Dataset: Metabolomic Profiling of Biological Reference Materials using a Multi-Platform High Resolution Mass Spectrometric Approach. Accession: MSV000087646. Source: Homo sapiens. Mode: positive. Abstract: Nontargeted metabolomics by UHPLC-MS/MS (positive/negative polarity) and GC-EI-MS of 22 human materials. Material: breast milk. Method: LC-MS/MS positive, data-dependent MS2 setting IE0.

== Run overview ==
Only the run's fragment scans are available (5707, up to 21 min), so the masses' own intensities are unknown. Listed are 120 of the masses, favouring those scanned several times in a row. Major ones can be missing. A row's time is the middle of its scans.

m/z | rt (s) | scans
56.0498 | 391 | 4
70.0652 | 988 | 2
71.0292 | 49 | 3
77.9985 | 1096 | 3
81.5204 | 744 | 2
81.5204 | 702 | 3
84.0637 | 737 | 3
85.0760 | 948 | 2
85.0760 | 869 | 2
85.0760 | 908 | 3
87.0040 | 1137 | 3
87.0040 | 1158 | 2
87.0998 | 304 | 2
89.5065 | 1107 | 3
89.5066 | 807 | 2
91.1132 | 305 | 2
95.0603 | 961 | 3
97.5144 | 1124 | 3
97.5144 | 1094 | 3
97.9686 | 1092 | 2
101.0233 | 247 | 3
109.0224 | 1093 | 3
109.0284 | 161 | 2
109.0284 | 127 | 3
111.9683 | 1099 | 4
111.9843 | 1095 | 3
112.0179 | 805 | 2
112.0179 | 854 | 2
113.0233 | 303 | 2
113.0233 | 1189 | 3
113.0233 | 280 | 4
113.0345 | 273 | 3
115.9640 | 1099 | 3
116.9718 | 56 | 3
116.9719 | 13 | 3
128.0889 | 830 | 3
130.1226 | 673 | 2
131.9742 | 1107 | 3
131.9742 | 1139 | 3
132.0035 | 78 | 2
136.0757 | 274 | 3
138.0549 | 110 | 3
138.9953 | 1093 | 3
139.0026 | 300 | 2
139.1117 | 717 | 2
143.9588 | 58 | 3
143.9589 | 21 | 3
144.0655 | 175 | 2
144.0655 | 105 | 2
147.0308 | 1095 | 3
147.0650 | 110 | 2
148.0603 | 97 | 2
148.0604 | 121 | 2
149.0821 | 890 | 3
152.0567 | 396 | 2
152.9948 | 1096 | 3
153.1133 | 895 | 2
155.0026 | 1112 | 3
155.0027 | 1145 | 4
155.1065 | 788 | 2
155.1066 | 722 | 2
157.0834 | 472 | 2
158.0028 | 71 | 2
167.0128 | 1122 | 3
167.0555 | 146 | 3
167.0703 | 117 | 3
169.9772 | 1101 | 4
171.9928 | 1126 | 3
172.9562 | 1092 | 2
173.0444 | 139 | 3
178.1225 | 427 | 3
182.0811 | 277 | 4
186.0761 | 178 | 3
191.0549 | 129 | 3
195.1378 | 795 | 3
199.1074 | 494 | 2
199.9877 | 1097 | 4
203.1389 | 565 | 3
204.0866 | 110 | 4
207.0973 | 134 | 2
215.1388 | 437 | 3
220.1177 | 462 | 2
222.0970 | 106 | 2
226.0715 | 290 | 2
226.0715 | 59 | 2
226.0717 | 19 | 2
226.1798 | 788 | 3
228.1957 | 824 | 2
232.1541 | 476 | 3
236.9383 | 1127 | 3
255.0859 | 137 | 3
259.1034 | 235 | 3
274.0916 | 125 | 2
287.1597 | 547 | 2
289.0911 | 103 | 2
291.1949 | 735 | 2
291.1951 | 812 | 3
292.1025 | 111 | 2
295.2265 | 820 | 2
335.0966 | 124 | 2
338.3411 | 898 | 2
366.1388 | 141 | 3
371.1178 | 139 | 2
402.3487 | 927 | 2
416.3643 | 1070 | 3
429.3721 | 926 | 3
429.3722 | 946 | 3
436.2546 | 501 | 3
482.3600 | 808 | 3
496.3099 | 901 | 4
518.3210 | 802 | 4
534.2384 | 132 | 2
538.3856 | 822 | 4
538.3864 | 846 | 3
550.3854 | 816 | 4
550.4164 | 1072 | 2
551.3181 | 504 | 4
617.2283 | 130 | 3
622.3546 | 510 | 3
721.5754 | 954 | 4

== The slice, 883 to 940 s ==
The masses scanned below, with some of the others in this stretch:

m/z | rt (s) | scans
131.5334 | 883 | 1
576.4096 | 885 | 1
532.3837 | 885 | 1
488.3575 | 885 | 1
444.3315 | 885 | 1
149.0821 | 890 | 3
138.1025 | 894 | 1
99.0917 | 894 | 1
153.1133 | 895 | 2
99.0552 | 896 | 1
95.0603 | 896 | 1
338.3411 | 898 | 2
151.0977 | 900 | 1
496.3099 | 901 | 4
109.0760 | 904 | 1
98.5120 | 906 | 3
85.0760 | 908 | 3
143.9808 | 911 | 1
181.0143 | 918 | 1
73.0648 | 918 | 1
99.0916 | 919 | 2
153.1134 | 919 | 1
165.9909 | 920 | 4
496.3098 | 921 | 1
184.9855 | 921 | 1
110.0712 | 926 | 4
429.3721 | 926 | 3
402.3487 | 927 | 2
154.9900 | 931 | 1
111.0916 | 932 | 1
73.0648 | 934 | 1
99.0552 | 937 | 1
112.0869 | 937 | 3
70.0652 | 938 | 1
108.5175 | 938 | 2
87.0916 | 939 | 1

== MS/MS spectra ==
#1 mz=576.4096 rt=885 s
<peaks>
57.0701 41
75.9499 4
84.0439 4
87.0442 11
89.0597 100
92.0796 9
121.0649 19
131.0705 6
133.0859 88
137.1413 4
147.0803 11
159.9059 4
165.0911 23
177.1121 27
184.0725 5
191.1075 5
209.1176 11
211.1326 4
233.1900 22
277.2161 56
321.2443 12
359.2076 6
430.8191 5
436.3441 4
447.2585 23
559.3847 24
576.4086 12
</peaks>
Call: Tentatively Anapoe-X-114, CC(C)(C)CC(C)(C)c1ccc(OCCOCCOCCOCCOCCOCCOCCOCCO)cc1 (C30H54O9, [M+NH4]+).
Ranked candidates for C30H54O9 [M+NH4]+:
  Anapoe-X-114, CC(C)(C)CC(C)(C)c1ccc(OCCOCCOCCOCCOCCOCCOCCOCCO)cc1: 0.53
  CCCCCCCCc1ccc(OCCOCCOCCOCCOCCOCCOCCOCCO)cc1: 0.11
  not listed: 0.36
Fragment ions:
  57.0701 C4H9+
  87.0442 C4H7O2+
  89.0597 C4H9O2+
  121.0649 C8H9O+
  131.0705 C6H11O3+
  133.0859 C6H13O3+
  147.0803 C10H11O+
  165.0911 C10H13O2+
  177.1121 C8H17O4+
  191.1075 C12H15O2+
  209.1176 C12H17O3+
  211.1326 C12H19O3+
  233.1900 C16H25O+
  277.2161 C18H29O2+
  359.2076 C18H31O7+
  447.2585 C22H39O9+
  559.3847 C30H55O9+ (NH3 lost)
  576.4086 C30H58NO9+ (precursor)

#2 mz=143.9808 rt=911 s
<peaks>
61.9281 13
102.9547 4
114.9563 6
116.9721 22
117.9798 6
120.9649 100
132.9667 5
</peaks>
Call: Likely inorganic or metal-containing ion.

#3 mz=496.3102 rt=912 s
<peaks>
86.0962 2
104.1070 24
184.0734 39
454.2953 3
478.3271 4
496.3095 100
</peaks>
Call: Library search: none. No formula scored well. Low-mass fragments fit 104.1070 C5H14NO+, 86.0962 C5H12N+. Possible markers: 104.1070 (choline).

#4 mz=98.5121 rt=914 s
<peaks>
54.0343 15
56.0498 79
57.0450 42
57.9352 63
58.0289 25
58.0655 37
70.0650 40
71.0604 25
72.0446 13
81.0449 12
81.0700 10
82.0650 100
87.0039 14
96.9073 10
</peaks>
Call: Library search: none. No formula scored well.

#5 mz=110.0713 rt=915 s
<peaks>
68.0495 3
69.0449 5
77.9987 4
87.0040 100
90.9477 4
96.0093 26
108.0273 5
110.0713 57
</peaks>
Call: Best ion formula, uncertain: C5H8N3+. A better scan would help confirm this. Much of the strong signal is not assigned to this ion.

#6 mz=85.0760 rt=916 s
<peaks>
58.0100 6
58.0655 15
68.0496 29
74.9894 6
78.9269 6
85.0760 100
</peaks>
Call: C4H9N2+; most likely C4H8N2 as [M+H]+. No structure assigned.
Fragment ions:
  58.0655 C3H8N+ (HCN lost)
  68.0496 C4H6N+ (NH3 lost)
  85.0760 C4H9N2+ (precursor)

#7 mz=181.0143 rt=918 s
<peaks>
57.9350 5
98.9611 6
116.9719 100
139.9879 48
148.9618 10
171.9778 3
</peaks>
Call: Likely inorganic or metal-containing ion.

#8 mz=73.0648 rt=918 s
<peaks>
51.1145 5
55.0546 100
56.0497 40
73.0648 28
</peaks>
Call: C4H9O+; most likely C4H8O as [M+H]+. No structure assigned.
Ranked candidates for C4H8O [M+H]+:
  2-methylpropanal, CC(C)C=O: 0.29
  Butanone, CCC(C)=O: 0.16
  Butanal, CCCC=O: 0.14
  not listed: 0.41
Fragment ions:
  55.0546 C4H7+ (H2O lost)
  73.0648 C4H9O+ (precursor)

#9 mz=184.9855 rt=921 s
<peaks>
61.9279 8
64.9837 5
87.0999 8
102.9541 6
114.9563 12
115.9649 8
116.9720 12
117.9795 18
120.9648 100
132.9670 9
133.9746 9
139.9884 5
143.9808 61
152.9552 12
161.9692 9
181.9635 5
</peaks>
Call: Likely inorganic or metal-containing ion.

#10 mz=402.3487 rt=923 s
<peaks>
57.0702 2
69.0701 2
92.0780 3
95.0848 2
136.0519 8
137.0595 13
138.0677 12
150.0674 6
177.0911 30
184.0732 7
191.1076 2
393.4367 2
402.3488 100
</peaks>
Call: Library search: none. No formula scored well. Low-mass fragments fit 69.0701 C5H9+, 57.0702 C4H9+.

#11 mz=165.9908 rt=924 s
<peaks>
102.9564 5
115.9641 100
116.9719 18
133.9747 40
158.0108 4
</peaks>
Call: Likely inorganic or metal-containing ion.

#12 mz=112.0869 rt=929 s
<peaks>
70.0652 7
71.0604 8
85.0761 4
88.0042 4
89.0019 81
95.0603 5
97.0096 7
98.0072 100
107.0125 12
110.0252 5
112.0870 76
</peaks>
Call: C5H10N3+; most likely C5H9N3 as [M+H]+. No structure assigned. Much of the strong signal is not assigned to this ion.

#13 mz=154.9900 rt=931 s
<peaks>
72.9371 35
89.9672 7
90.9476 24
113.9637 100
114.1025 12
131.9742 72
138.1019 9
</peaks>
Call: Likely inorganic or metal-containing ion.

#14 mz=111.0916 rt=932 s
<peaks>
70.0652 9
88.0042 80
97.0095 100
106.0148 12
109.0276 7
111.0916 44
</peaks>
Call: Ion formula C6H11N2+; adduct and structure open. A better scan would help confirm this. Much of the strong signal is not assigned to this ion.

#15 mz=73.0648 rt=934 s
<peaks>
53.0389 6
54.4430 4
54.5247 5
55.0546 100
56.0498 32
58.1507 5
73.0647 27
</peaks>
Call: C4H9O+; most likely C4H8O as [M+H]+. No structure assigned.
Ranked candidates for C4H8O [M+H]+:
  2-methylpropanal, CC(C)C=O: 0.29
  Butanone, CCC(C)=O: 0.16
  Butanal, CCCC=O: 0.14
  not listed: 0.41
Fragment ions:
  55.0546 C4H7+ (H2O lost)
  73.0647 C4H9O+ (precursor)

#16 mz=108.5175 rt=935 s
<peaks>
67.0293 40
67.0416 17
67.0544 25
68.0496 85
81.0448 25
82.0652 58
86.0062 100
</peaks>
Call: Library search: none. No formula scored well.

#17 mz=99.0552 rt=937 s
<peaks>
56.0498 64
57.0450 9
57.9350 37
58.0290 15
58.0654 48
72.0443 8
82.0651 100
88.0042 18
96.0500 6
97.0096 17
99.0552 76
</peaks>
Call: C4H7N2O+; most likely C4H6N2O as [M+H]+. No structure assigned.

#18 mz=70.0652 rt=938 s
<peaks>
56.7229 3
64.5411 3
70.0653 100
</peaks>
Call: Best ion formula, uncertain: C4H8N+. This ion alone may not settle the call.

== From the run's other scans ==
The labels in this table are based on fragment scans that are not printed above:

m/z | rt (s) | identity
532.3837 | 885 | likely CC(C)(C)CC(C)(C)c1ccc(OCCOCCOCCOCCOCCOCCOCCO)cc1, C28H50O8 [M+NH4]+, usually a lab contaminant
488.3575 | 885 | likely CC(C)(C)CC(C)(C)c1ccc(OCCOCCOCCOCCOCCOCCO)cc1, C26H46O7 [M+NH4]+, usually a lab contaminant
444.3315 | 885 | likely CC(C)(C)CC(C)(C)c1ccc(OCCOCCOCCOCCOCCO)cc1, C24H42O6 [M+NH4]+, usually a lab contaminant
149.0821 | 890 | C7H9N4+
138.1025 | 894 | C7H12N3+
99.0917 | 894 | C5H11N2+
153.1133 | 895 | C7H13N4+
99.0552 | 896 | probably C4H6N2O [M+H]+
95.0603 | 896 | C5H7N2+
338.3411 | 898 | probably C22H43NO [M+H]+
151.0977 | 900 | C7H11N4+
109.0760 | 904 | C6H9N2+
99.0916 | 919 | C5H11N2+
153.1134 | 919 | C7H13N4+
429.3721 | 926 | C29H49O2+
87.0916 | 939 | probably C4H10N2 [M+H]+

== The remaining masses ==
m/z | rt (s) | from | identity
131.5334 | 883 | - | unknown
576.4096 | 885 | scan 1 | tentatively Anapoe-X-114, C30H54O9 [M+NH4]+, usually a lab contaminant
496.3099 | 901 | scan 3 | unknown
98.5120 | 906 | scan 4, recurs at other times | unknown (perhaps background, or a peak's tail)
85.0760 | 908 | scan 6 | probably C4H8N2 [M+H]+
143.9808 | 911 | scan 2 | probably an inorganic or metal-containing ion
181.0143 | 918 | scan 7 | probably an inorganic or metal-containing ion
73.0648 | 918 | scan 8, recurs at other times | probably C4H8O [M+H]+ (perhaps background, or a peak's tail)
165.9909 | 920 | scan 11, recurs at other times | probably an inorganic or metal-containing ion (perhaps background, or a peak's tail)
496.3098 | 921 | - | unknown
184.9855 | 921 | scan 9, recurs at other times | probably an inorganic or metal-containing ion (perhaps background, or a peak's tail)
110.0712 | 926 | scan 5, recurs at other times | tentatively C5H8N3+ (the spectrum may be mixed) (perhaps background, or a peak's tail)
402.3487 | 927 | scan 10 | unknown
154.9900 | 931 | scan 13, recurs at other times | probably an inorganic or metal-containing ion (perhaps background, or a peak's tail)
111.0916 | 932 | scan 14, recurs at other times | probably C6H11N2+ (the spectrum may be mixed) (perhaps background, or a peak's tail)
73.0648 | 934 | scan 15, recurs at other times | probably C4H8O [M+H]+ (perhaps background, or a peak's tail)
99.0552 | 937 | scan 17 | probably C4H6N2O [M+H]+
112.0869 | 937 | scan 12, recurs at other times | probably C5H9N3 [M+H]+ (the spectrum may be mixed) (perhaps background, or a peak's tail)
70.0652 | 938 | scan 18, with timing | probably [M+H-NH3]+ of the molecule that gives 87.0916 (C4H10N2)
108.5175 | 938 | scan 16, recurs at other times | unknown (perhaps background, or a peak's tail)

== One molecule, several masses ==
- At 939 s, 2 masses probably come from one molecule, C4H10N2: 87.0916 [M+H]+ and 70.0652 [M+H-NH3]+.